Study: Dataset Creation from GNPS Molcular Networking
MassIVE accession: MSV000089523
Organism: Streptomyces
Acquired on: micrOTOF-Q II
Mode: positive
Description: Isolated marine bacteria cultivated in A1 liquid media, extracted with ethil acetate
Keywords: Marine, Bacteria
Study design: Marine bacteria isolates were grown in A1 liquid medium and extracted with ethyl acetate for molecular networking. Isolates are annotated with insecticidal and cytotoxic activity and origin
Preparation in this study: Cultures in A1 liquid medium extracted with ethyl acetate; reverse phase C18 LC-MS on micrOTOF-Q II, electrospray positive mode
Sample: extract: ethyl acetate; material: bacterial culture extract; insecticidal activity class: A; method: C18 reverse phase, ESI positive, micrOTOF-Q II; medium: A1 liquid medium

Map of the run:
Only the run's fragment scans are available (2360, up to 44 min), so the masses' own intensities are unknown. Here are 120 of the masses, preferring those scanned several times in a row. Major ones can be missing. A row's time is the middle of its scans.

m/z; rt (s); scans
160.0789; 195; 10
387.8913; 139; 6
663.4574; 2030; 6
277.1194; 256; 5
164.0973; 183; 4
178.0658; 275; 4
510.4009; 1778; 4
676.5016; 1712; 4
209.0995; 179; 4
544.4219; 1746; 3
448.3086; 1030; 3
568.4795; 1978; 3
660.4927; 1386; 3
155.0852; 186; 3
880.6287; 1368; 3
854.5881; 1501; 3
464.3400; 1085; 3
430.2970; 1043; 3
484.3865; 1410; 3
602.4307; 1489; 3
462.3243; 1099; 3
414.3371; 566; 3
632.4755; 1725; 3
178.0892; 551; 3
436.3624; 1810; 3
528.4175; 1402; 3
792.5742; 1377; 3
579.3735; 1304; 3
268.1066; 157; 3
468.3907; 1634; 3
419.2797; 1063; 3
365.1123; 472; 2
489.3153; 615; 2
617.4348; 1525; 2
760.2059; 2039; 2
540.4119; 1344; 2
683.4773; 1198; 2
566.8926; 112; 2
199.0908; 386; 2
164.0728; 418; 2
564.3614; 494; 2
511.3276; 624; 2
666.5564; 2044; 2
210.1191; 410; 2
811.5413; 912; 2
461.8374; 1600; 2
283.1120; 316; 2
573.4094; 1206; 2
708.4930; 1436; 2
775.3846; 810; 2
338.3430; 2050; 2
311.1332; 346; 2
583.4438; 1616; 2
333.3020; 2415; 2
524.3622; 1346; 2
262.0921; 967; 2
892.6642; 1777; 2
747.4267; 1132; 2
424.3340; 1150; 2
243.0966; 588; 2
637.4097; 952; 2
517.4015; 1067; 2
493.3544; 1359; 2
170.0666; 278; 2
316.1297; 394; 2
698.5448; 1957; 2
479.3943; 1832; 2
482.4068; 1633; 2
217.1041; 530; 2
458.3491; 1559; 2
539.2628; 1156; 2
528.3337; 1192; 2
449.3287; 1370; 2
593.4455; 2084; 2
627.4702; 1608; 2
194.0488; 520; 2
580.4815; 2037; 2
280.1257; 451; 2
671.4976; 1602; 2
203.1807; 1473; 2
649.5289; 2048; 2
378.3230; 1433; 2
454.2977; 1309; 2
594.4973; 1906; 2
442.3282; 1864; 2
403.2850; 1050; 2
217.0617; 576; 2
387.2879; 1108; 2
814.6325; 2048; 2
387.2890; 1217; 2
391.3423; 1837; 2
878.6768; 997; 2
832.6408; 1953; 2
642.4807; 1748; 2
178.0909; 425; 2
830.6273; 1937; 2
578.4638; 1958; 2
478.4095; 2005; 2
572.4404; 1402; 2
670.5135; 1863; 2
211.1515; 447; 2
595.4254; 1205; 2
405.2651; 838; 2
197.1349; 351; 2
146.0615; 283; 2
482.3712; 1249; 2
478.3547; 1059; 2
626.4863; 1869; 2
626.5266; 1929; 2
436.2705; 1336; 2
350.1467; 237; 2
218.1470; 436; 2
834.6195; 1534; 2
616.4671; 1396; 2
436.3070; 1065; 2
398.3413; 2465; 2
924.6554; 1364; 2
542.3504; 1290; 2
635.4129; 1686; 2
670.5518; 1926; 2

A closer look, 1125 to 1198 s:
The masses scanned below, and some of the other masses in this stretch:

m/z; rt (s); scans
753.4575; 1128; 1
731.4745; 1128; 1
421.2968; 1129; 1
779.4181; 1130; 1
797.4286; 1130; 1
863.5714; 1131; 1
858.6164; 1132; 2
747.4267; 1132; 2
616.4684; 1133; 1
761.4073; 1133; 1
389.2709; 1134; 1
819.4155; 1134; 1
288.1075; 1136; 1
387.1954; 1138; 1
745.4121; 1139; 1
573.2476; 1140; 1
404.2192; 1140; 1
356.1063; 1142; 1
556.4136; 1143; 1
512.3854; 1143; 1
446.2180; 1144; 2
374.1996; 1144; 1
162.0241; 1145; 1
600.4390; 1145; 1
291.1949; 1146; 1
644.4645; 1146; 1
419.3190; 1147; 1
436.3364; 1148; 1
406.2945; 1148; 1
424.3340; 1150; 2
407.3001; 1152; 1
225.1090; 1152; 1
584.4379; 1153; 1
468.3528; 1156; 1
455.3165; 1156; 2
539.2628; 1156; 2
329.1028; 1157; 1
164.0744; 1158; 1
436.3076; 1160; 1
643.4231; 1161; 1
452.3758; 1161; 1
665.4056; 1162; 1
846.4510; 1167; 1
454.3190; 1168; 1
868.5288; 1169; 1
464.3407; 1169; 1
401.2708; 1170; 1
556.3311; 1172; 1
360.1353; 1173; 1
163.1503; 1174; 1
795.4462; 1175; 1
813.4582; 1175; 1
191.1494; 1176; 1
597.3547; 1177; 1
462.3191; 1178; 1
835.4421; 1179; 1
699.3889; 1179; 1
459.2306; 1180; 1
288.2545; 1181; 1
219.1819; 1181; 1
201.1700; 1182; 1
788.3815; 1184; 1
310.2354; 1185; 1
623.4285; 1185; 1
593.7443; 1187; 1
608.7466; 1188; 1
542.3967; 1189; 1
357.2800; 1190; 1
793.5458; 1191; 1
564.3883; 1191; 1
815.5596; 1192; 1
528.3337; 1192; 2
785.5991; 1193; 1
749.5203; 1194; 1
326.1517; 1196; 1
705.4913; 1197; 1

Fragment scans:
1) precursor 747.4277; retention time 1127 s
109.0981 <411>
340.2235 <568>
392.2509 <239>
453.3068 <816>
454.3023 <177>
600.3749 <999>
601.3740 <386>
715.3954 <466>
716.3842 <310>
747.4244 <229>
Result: Losses from the precursor: CH5N to 716.3842, CH4O to 715.3954. No formula scored well. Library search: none.

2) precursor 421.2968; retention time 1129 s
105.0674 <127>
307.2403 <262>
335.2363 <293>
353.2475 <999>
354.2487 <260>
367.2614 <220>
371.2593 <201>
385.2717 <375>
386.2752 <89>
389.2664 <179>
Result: [M+H]+ of C25H40O5; a weak lead is COC(=O)CCC(C)C1CCC2C3C(O)CC4CC(O)CCC4(C)C3CC(=O)C12C or something close to it. Likely class: Steroids and steroid derivatives.
Chance of each structure for C25H40O5 [M+H]+: COC(=O)CCC(C)C1CCC2C3C(O)CC4CC(O)CCC4(C)C3CC(=O)C12C, p=19%; COC(=O)CCC(C)C1CCC2C3CCC4CC(O)CCC4(C)C3C(O)C(=O)C12C, p=7%; none of these, p=74%
Fragment ions: 307.2403: C23H31+; 335.2363: C24H31O+; 353.2475: C24H33O2+; 367.2614: C25H35O2+ (loss of 3 H2O); 371.2593: C24H35O3+; 385.2717: C25H37O3+ (loss of 2 H2O); 389.2664: C24H37O4+ (loss of CH4O)

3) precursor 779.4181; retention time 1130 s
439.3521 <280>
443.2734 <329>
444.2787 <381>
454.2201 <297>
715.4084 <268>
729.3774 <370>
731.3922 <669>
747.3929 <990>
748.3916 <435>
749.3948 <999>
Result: Losses from the precursor: CH2O to 749.3948. No formula scored well. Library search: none.

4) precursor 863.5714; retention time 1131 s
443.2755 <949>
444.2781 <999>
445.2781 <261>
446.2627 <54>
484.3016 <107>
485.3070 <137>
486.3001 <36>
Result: Appears at about the same time as scan 2, and together they fit one molecule, C25H40O5, as [M+H]+ there and [2M+Na]+ here. So this ion is probably C50H80NaO10+.

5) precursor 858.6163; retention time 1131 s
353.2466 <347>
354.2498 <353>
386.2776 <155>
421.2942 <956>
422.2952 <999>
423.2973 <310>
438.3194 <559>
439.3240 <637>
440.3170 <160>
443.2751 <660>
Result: Elutes with scan 2, and together they fit one molecule, C25H40O5, as [M+H]+ there and [2M+NH4]+ here. [2M+NH4]+ of C25H40O5; a weak lead is COC(=O)CCC(C)C1CCC2C3C(O)CC4CC(O)CCC4(C)C3CC(=O)C12C or something close to it. Likely class: Steroids and steroid derivatives. Another ion of the same compound would help confirm this.
Fragment ions: 353.2466: C24H33O2+; 354.2498: C16H36NO7+; 421.2942: C25H41O5+; 438.3194: C25H44NO5+; 439.3240: C22H47O8+

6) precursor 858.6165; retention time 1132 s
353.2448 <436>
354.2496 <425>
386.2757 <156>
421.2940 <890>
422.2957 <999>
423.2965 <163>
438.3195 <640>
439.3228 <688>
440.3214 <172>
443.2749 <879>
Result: Comes out with scan 2, and the two masses fit one molecule, C25H40O5, as [M+H]+ there and [2M+NH4]+ here. [2M+NH4]+ of C25H40O5; a weak lead is COC(=O)CCC(C)C1CCC2C3C(O)CC4CC(O)CCC4(C)C3CC(=O)C12C or something close to it. Likely class: Steroids and steroid derivatives. Another ion of the same compound would help confirm this.
Fragment ions: 353.2448: C24H33O2+; 354.2496: C16H36NO7+; 421.2940: C25H41O5+; 438.3195: C25H44NO5+

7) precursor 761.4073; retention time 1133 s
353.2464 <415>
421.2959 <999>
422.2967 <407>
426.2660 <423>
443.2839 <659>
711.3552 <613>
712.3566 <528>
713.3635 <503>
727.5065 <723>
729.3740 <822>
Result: Losses from the precursor: CH4O to 729.3740. No formula scored well. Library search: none.

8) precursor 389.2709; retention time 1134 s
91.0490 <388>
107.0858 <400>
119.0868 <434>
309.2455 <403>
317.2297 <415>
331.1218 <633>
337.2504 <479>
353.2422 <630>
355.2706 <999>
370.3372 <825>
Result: Ion formula probably C24H37O4+. Much of the strong signal is not assigned to this ion.

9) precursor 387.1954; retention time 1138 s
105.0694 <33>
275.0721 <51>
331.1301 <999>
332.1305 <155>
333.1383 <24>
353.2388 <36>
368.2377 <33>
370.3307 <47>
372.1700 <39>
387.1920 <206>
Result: Losses from the precursor: C4H8 to 331.1301. Tentative formulas, best first: C26H27O3+, score 0.24. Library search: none.

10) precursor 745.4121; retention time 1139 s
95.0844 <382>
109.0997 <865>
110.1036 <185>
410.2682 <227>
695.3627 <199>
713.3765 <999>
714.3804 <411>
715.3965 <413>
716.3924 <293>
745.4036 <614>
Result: Losses from the precursor: CH2O to 715.3965, CH4O to 713.3765. Tentative formulas, best first: C43H57N2O9+, score 0.31. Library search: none.

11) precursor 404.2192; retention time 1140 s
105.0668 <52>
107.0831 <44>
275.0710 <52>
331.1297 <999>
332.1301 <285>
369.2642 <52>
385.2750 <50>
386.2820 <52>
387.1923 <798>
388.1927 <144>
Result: Tentative formulas, best first: C21H30N3O5+, score 0.58; C18H34N3O5S+, score 0.18. Assuming C21H30N3O5+: fragments: 387.1923 C21H27N2O5+, 331.1297 C17H19N2O5+, 105.0668 C3H9N2O2+. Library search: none.

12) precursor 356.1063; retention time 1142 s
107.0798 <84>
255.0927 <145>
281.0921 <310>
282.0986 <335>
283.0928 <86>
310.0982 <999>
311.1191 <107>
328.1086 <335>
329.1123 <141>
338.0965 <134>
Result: Likely formula C21H13N3O3 ([M+H]+, ion C21H14N3O3+).
Chance of each structure for C21H13N3O3 [M+H]+: O=C(O)c1cc2c([nH]c3ccccc32)c(=O)c(-c2c[nH]c3ccccc23)n1, p=33%; Pityriacitrin B, O=C(O)c1cc2c([nH]c3ccccc32)c(C(=O)c2c[nH]c3ccccc23)n1, p=4%; none of these, p=63%
Fragment ions: 255.0927: C18H11N2+ (loss of C3H3NO3); 310.0982: C20H12N3O+ (loss of CH2O2); 328.1086: C20H14N3O2+ (loss of CO)

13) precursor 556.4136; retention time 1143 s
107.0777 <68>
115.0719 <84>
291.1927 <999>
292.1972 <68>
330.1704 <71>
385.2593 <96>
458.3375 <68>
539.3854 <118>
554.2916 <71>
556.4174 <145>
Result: Losses from the precursor: NH3 to 539.3854. Tentative formulas, best first: C33H54N3O4+, score 0.24. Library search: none.

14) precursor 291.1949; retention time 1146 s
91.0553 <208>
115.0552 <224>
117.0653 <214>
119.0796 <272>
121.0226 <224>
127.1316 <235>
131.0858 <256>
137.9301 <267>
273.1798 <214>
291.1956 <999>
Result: Losses from the precursor: H2O to 273.1798. No formula scored well. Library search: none.

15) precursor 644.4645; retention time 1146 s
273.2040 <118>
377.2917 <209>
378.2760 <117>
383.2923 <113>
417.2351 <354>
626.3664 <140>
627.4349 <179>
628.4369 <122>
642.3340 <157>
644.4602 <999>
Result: Losses from the precursor: NH3 to 627.4349. Tentative formulas, best first: C37H62N3O6+, score 0.30. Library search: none.

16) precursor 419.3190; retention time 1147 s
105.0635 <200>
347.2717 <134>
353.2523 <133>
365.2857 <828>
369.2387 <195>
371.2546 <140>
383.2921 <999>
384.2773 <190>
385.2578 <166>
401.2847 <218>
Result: Ion formula probably C26H43O4+.
Fragment ions: 347.2717: C26H35+; 365.2857: C26H37O+ (loss of 3 H2O); 371.2546: C24H35O3+; 383.2921: C26H39O2+ (loss of 2 H2O)

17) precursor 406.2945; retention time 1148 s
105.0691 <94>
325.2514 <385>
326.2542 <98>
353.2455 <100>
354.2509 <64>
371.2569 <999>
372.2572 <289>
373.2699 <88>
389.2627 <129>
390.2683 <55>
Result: [M+NH4]+ of C24H36O4; best candidate, uncertain: 3,12-Diketocholanic acid, CC(CCC(=O)O)C1CCC2C3CCC4CC(=O)CCC4(C)C3CC(=O)C12C. Likely class: Steroids and steroid derivatives.
Chance of each structure for C24H36O4 [M+NH4]+: 3,12-Diketocholanic acid, CC(CCC(=O)O)C1CCC2C3CCC4CC(=O)CCC4(C)C3CC(=O)C12C, p=60%; 3,7-Diketocholanic acid, CC(CCC(=O)O)C1CCC2C3C(=O)CC4CC(=O)CCC4(C)C3CCC12C, p=8%; 3,6-Diketocholanic acid, CC(CCC(=O)O)C1CCC2C3CC(=O)C4CC(=O)CCC4(C)C3CCC12C, p=3%; 7,12-Dioxo-5beta-cholan-24-oic acid, CC(CCC(=O)O)C1CCC2C3C(=O)CC4CCCCC4(C)C3CC(=O)C12C, p=3%; none of these, p=26%
Fragment ions: 105.0691: C8H9+; 325.2514: C23H33O+; 353.2455: C24H33O2+ (loss of 2 H2O + NH3); 371.2569: C24H35O3+ (loss of H2O + NH3); 389.2627: C24H37O4+ (loss of NH3)

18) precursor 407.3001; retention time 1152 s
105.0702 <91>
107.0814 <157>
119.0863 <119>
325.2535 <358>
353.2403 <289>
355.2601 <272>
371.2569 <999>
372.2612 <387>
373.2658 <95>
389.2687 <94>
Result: Likely formula C24H36O4 ([M+NH4]+, ion C24H40NO4+). Likely class: Steroids and steroid derivatives. What was isolated is the M+1 isotope of that ion.

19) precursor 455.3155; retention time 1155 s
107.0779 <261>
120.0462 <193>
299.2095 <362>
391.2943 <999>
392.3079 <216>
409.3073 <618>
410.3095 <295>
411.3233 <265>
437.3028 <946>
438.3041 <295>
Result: Losses from the precursor: H2O to 437.3028, CO2 to 411.3233, CH2O2 to 409.3073, CH2O2 + H2O to 391.2943. Tentative formulas, best first: C24H43N2O6+, score 0.48. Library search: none.

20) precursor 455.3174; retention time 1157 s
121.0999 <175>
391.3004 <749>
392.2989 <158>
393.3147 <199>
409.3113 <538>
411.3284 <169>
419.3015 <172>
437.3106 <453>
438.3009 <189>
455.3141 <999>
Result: Ion formula probably C29H43O4+.
Fragment ions: 121.0999: C9H13+; 391.3004: C28H39O+ (loss of CH2O2 + H2O); 393.3147: C28H41O+ (loss of CH2O3); 409.3113: C28H41O2+ (loss of CH2O2); 411.3284: C28H43O2+ (loss of CO2); 455.3141: C29H43O4+ (precursor)

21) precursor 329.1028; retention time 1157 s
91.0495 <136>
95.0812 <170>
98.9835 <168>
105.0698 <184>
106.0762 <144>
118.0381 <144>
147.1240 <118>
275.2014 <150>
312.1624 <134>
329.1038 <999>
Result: Fragments with one fitting formula: 147.1240 C5H15N4O+, 105.0698 C8H9+. No formula scored well. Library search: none.

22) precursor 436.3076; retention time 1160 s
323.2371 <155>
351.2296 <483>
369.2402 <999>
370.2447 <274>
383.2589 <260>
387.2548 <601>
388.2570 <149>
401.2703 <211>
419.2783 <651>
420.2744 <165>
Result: Likely formula C25H38O5 ([M+NH4]+, ion C25H42NO5+). Likely class: Steroids and steroid derivatives.
Chance of each structure for C25H38O5 [M+NH4]+: COC(=O)CCC(C)C1CCC2C3C(=O)CC4CC(O)CCC4(C)C3CC(=O)C12C (in silico), p=14%; COC(=O)CCC(C)C1CCC2C3CCC4CC(O)CCC4(C)C34OC4C(=O)C12C, p=3%; none of these, p=83%
Fragment ions: 323.2371: C23H31O+; 351.2296: C24H31O2+; 369.2402: C24H33O3+; 383.2589: C25H35O3+ (loss of 2 H2O + NH3); 387.2548: C24H35O4+; 401.2703: C25H37O4+ (loss of H2O + NH3); 419.2783: C25H39O5+ (loss of NH3); 420.2744: C24H38NO5+ (loss of CH4)

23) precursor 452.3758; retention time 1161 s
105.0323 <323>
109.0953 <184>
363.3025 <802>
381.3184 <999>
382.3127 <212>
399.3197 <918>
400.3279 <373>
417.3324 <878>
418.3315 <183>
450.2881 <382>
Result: Ion formula probably C27H50NO4+. Likely class: Steroids and steroid derivatives.
Fragment ions: 105.0323: C7H5O+; 363.3025: C27H39+; 382.3127: C26H40NO+; 399.3197: C27H43O2+ (loss of 2 H2O + NH3); 417.3324: C27H45O3+ (loss of H2O + NH3); 418.3315: C26H44NO3+

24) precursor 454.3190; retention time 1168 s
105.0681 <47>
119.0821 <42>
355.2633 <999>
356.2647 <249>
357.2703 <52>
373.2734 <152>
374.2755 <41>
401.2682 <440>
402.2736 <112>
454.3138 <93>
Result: Likely formula C25H40O6 ([M+NH4]+, ion C25H44NO6+). Likely class: Steroids and steroid derivatives.
Chance of each structure for C25H40O6 [M+NH4]+: CC(CCC(=O)O)C1CCC2C3C(O)CC4CC(OC=O)CCC4(C)C3CC(O)C12C (in silico), p=8%; CC(CC(C(=O)O)C(=O)O)C1CCC2C3CCC4CC(O)CCC4(C)C3CC(O)C12C, p=6%; none of these, p=86%
Fragment ions: 105.0681: C8H9+; 355.2633: C24H35O2+; 373.2734: C24H37O3+; 401.2682: C25H37O4+ (loss of 2 H2O + NH3); 454.3138: C25H44NO6+ (precursor)

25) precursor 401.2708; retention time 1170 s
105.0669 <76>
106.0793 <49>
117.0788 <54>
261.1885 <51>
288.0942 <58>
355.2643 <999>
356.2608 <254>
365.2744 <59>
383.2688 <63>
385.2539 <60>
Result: Appears at about the same time as scan 24, and together they fit one molecule, C25H40O6, as [M+NH4]+ there and [M+H-2H2O]+ here. The ion is then C25H37O4+.
Fragment ions: 355.2643: C24H35O2+ (loss of CH2O2)

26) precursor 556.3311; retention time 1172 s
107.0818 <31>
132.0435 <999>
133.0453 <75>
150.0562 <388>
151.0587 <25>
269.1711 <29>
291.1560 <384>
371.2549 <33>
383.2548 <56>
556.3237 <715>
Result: Tentative formulas, best first: C27H51NNaO7S+, score 0.28. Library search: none.

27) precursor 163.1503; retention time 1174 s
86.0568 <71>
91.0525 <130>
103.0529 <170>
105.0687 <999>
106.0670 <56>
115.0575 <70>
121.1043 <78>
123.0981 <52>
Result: Tentative formulas, best first: C12H19+, score 0.40. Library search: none.

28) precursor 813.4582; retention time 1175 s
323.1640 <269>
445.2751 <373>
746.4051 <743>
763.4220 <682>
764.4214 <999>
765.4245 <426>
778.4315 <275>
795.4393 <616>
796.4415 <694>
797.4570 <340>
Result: Losses from the precursor: H2O to 795.4393. No formula scored well. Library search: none.

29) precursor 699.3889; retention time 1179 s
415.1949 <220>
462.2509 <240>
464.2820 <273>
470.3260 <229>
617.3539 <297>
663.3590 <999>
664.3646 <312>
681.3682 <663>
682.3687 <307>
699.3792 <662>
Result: Losses from the precursor: H2O to 681.3682, 2 H2O to 663.3590. No formula scored well. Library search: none.

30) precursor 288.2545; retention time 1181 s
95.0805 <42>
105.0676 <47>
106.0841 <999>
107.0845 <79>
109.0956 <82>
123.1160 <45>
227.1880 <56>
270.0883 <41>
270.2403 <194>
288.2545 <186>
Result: Likely formula C16H33NO3 ([M+H]+, ion C16H34NO3+).
Chance of each structure for C16H33NO3 [M+H]+: Lauryl diethanolamide, CCCCCCCCCCCC(=O)N(CCO)CCO, p=22%; N-(2-hydroxy-3-methoxypropyl)dodecanamide, CCCCCCCCCCCC(=O)NCC(O)COC, p=5%; none of these, p=73%
Fragment ions: 105.0676: C8H9+; 106.0841: C4H12NO2+ (loss of C12H22O); 123.1160: C9H15+; 270.2403: C16H32NO2+ (loss of H2O); 288.2545: C16H34NO3+ (precursor)

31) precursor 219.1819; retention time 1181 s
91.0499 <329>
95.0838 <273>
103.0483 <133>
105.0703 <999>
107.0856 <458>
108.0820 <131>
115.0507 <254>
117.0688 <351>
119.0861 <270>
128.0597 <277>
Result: Fragments with one fitting formula: 103.0483 C3H7N2O2+. Tentative formulas, best first: C9H23N4O2+, score 0.09. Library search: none.

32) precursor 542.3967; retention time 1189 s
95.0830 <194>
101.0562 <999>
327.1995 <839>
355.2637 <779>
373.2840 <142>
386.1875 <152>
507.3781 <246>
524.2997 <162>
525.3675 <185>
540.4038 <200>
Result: Losses from the precursor: NH3 to 525.3675. No formula scored well. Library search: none.

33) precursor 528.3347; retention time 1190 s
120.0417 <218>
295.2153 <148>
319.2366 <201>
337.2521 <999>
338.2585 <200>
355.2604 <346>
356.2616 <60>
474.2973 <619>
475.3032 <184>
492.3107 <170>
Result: Likely formula C31H45NO6 ([M+H]+, ion C31H46NO6+). Likely class: Steroids and steroid derivatives.
Chance of each structure for C31H45NO6 [M+H]+: CC(CCC(=O)Nc1ccccc1C(=O)O)C1CCC2C3C(O)CC4CC(O)CCC4(C)C3CC(O)C12C, p=11%; none of these, p=89%
Fragment ions: 337.2521: C24H33O+ (loss of C7H13NO5); 355.2604: C24H35O2+ (loss of C7H11NO4); 474.2973: C31H40NO3+ (loss of 3 H2O); 492.3107: C31H42NO4+ (loss of 2 H2O)

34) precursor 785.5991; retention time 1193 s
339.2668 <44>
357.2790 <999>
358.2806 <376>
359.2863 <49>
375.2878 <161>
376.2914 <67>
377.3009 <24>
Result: Ion formula C48H81O8+; adduct and structure open. Likely class: Steroids and steroid derivatives.
Fragment ions: 339.2668: C24H35O+; 357.2790: C24H37O2+; 375.2878: C24H39O3+

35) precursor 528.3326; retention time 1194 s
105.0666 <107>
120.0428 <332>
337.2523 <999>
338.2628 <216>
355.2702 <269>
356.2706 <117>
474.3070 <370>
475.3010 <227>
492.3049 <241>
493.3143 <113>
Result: Likely formula C31H45NO6 ([M+H]+, ion C31H46NO6+). Likely class: Steroids and steroid derivatives. This scan alone may not settle the call.
Chance of each structure for C31H45NO6 [M+H]+: CC(CCC(=O)Nc1ccccc1C(=O)O)C1CCC2C3C(O)CC4CC(O)CCC4(C)C3CC(O)C12C, p=10%; none of these, p=90%
Fragment ions: 120.0428: C7H6NO+; 337.2523: C24H33O+ (loss of C7H13NO5); 475.3010: C28H43O6+ (loss of C3H3N); 492.3049: C31H42NO4+ (loss of 2 H2O)

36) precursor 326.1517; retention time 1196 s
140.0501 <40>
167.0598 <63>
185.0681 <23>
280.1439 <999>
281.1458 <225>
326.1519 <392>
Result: Likely formula C18H19N3O3 ([M+H]+, ion C18H20N3O3+).
Chance of each structure for C18H19N3O3 [M+H]+: CC(C)CC(NC(=O)c1cc2c(cn1)[nH]c1ccccc12)C(=O)O, p=9%; CCC(C)C(NC(=O)c1cc2c(cn1)[nH]c1ccccc12)C(=O)O, p=5%; none of these, p=86%
Fragment ions: 167.0598: C11H7N2+ (loss of C7H13NO3); 280.1439: C17H18N3O+ (loss of CH2O2); 326.1519: C18H20N3O3+ (precursor)

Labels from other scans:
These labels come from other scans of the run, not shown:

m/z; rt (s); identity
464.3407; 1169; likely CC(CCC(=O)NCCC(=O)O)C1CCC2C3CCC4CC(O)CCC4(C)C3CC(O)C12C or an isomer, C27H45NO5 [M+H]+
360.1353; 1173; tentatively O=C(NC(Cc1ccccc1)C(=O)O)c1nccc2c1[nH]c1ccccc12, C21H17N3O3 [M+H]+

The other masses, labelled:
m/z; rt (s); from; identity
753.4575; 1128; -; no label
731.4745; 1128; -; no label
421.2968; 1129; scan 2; tentatively COC(=O)CCC(C)C1CCC2C3C(O)CC4CC(O)CCC4(C)C3CC(=O)C12C or an isomer, C25H40O5 [M+H]+
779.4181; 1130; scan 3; no label
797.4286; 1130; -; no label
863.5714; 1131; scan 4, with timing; probably [2M+Na]+ of the molecule that gives 421.2968 (C25H40O5)
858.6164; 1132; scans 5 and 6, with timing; probably [2M+NH4]+ of the molecule that gives 421.2968 (C25H40O5)
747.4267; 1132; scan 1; no label
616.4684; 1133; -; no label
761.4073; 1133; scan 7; no label
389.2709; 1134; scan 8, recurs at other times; tentatively C24H37O4+ (the spectrum may be mixed) (perhaps background, or a peak's tail)
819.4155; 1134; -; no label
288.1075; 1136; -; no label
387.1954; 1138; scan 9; no label
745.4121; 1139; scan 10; no label
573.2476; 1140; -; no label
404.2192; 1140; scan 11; no label
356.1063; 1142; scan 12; probably C21H13N3O3 [M+H]+
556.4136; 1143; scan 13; no label
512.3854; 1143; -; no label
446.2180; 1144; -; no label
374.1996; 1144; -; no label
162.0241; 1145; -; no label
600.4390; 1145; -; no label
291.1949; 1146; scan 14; no label
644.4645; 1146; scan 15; no label
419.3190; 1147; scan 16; tentatively C26H43O4+
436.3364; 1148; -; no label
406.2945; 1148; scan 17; tentatively 3,12-Diketocholanic acid, C24H36O4 [M+NH4]+
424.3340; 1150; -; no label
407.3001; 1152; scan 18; perhaps an isotope peak of C24H40NO4+
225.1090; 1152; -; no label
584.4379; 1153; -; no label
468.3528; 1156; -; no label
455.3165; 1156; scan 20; tentatively C29H43O4+
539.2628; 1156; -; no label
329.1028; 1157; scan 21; no label
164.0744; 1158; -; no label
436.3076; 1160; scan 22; probably C25H38O5 [M+NH4]+
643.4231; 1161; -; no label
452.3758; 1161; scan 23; tentatively C27H50NO4+
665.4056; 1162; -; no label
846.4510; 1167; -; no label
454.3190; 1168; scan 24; probably C25H40O6 [M+NH4]+
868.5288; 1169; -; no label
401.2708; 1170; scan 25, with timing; probably [M+H-2H2O]+ of the molecule that gives 454.3190 (C25H40O6)
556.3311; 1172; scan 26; no label
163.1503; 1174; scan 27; no label
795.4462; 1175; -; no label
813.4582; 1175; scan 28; no label
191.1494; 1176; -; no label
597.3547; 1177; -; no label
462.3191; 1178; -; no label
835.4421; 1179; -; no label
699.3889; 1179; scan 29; no label
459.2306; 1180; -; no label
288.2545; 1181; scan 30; probably C16H33NO3 [M+H]+
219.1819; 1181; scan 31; no label
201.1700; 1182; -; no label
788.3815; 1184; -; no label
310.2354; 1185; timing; probably [M+Na]+ of the molecule that gives 288.2545 (C16H33NO3)
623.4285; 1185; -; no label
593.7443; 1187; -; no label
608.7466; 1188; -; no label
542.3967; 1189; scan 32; no label
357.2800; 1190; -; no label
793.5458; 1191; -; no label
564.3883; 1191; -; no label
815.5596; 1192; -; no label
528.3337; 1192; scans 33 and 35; probably C31H45NO6 [M+H]+
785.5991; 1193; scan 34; C48H81O8+
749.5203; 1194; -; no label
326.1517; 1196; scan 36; probably C18H19N3O3 [M+H]+
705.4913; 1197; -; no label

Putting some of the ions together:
- At 1129 s, 3 masses probably come from one molecule, tentatively COC(=O)CCC(C)C1CCC2C3C(O)CC4CC(O)CCC4(C)C3CC(=O)C12C or an isomer (C25H40O5): 421.2968 [M+H]+, 863.5714 [2M+Na]+ and 858.6164 [2M+NH4]+.
- At 1168 s, 2 masses probably come from one molecule, C25H40O6: 454.3190 [M+NH4]+ and 401.2708 [M+H-2H2O]+.
- At 1181 s, 2 masses probably come from one molecule, C16H33NO3: 288.2545 [M+H]+ and 310.2354 [M+Na]+.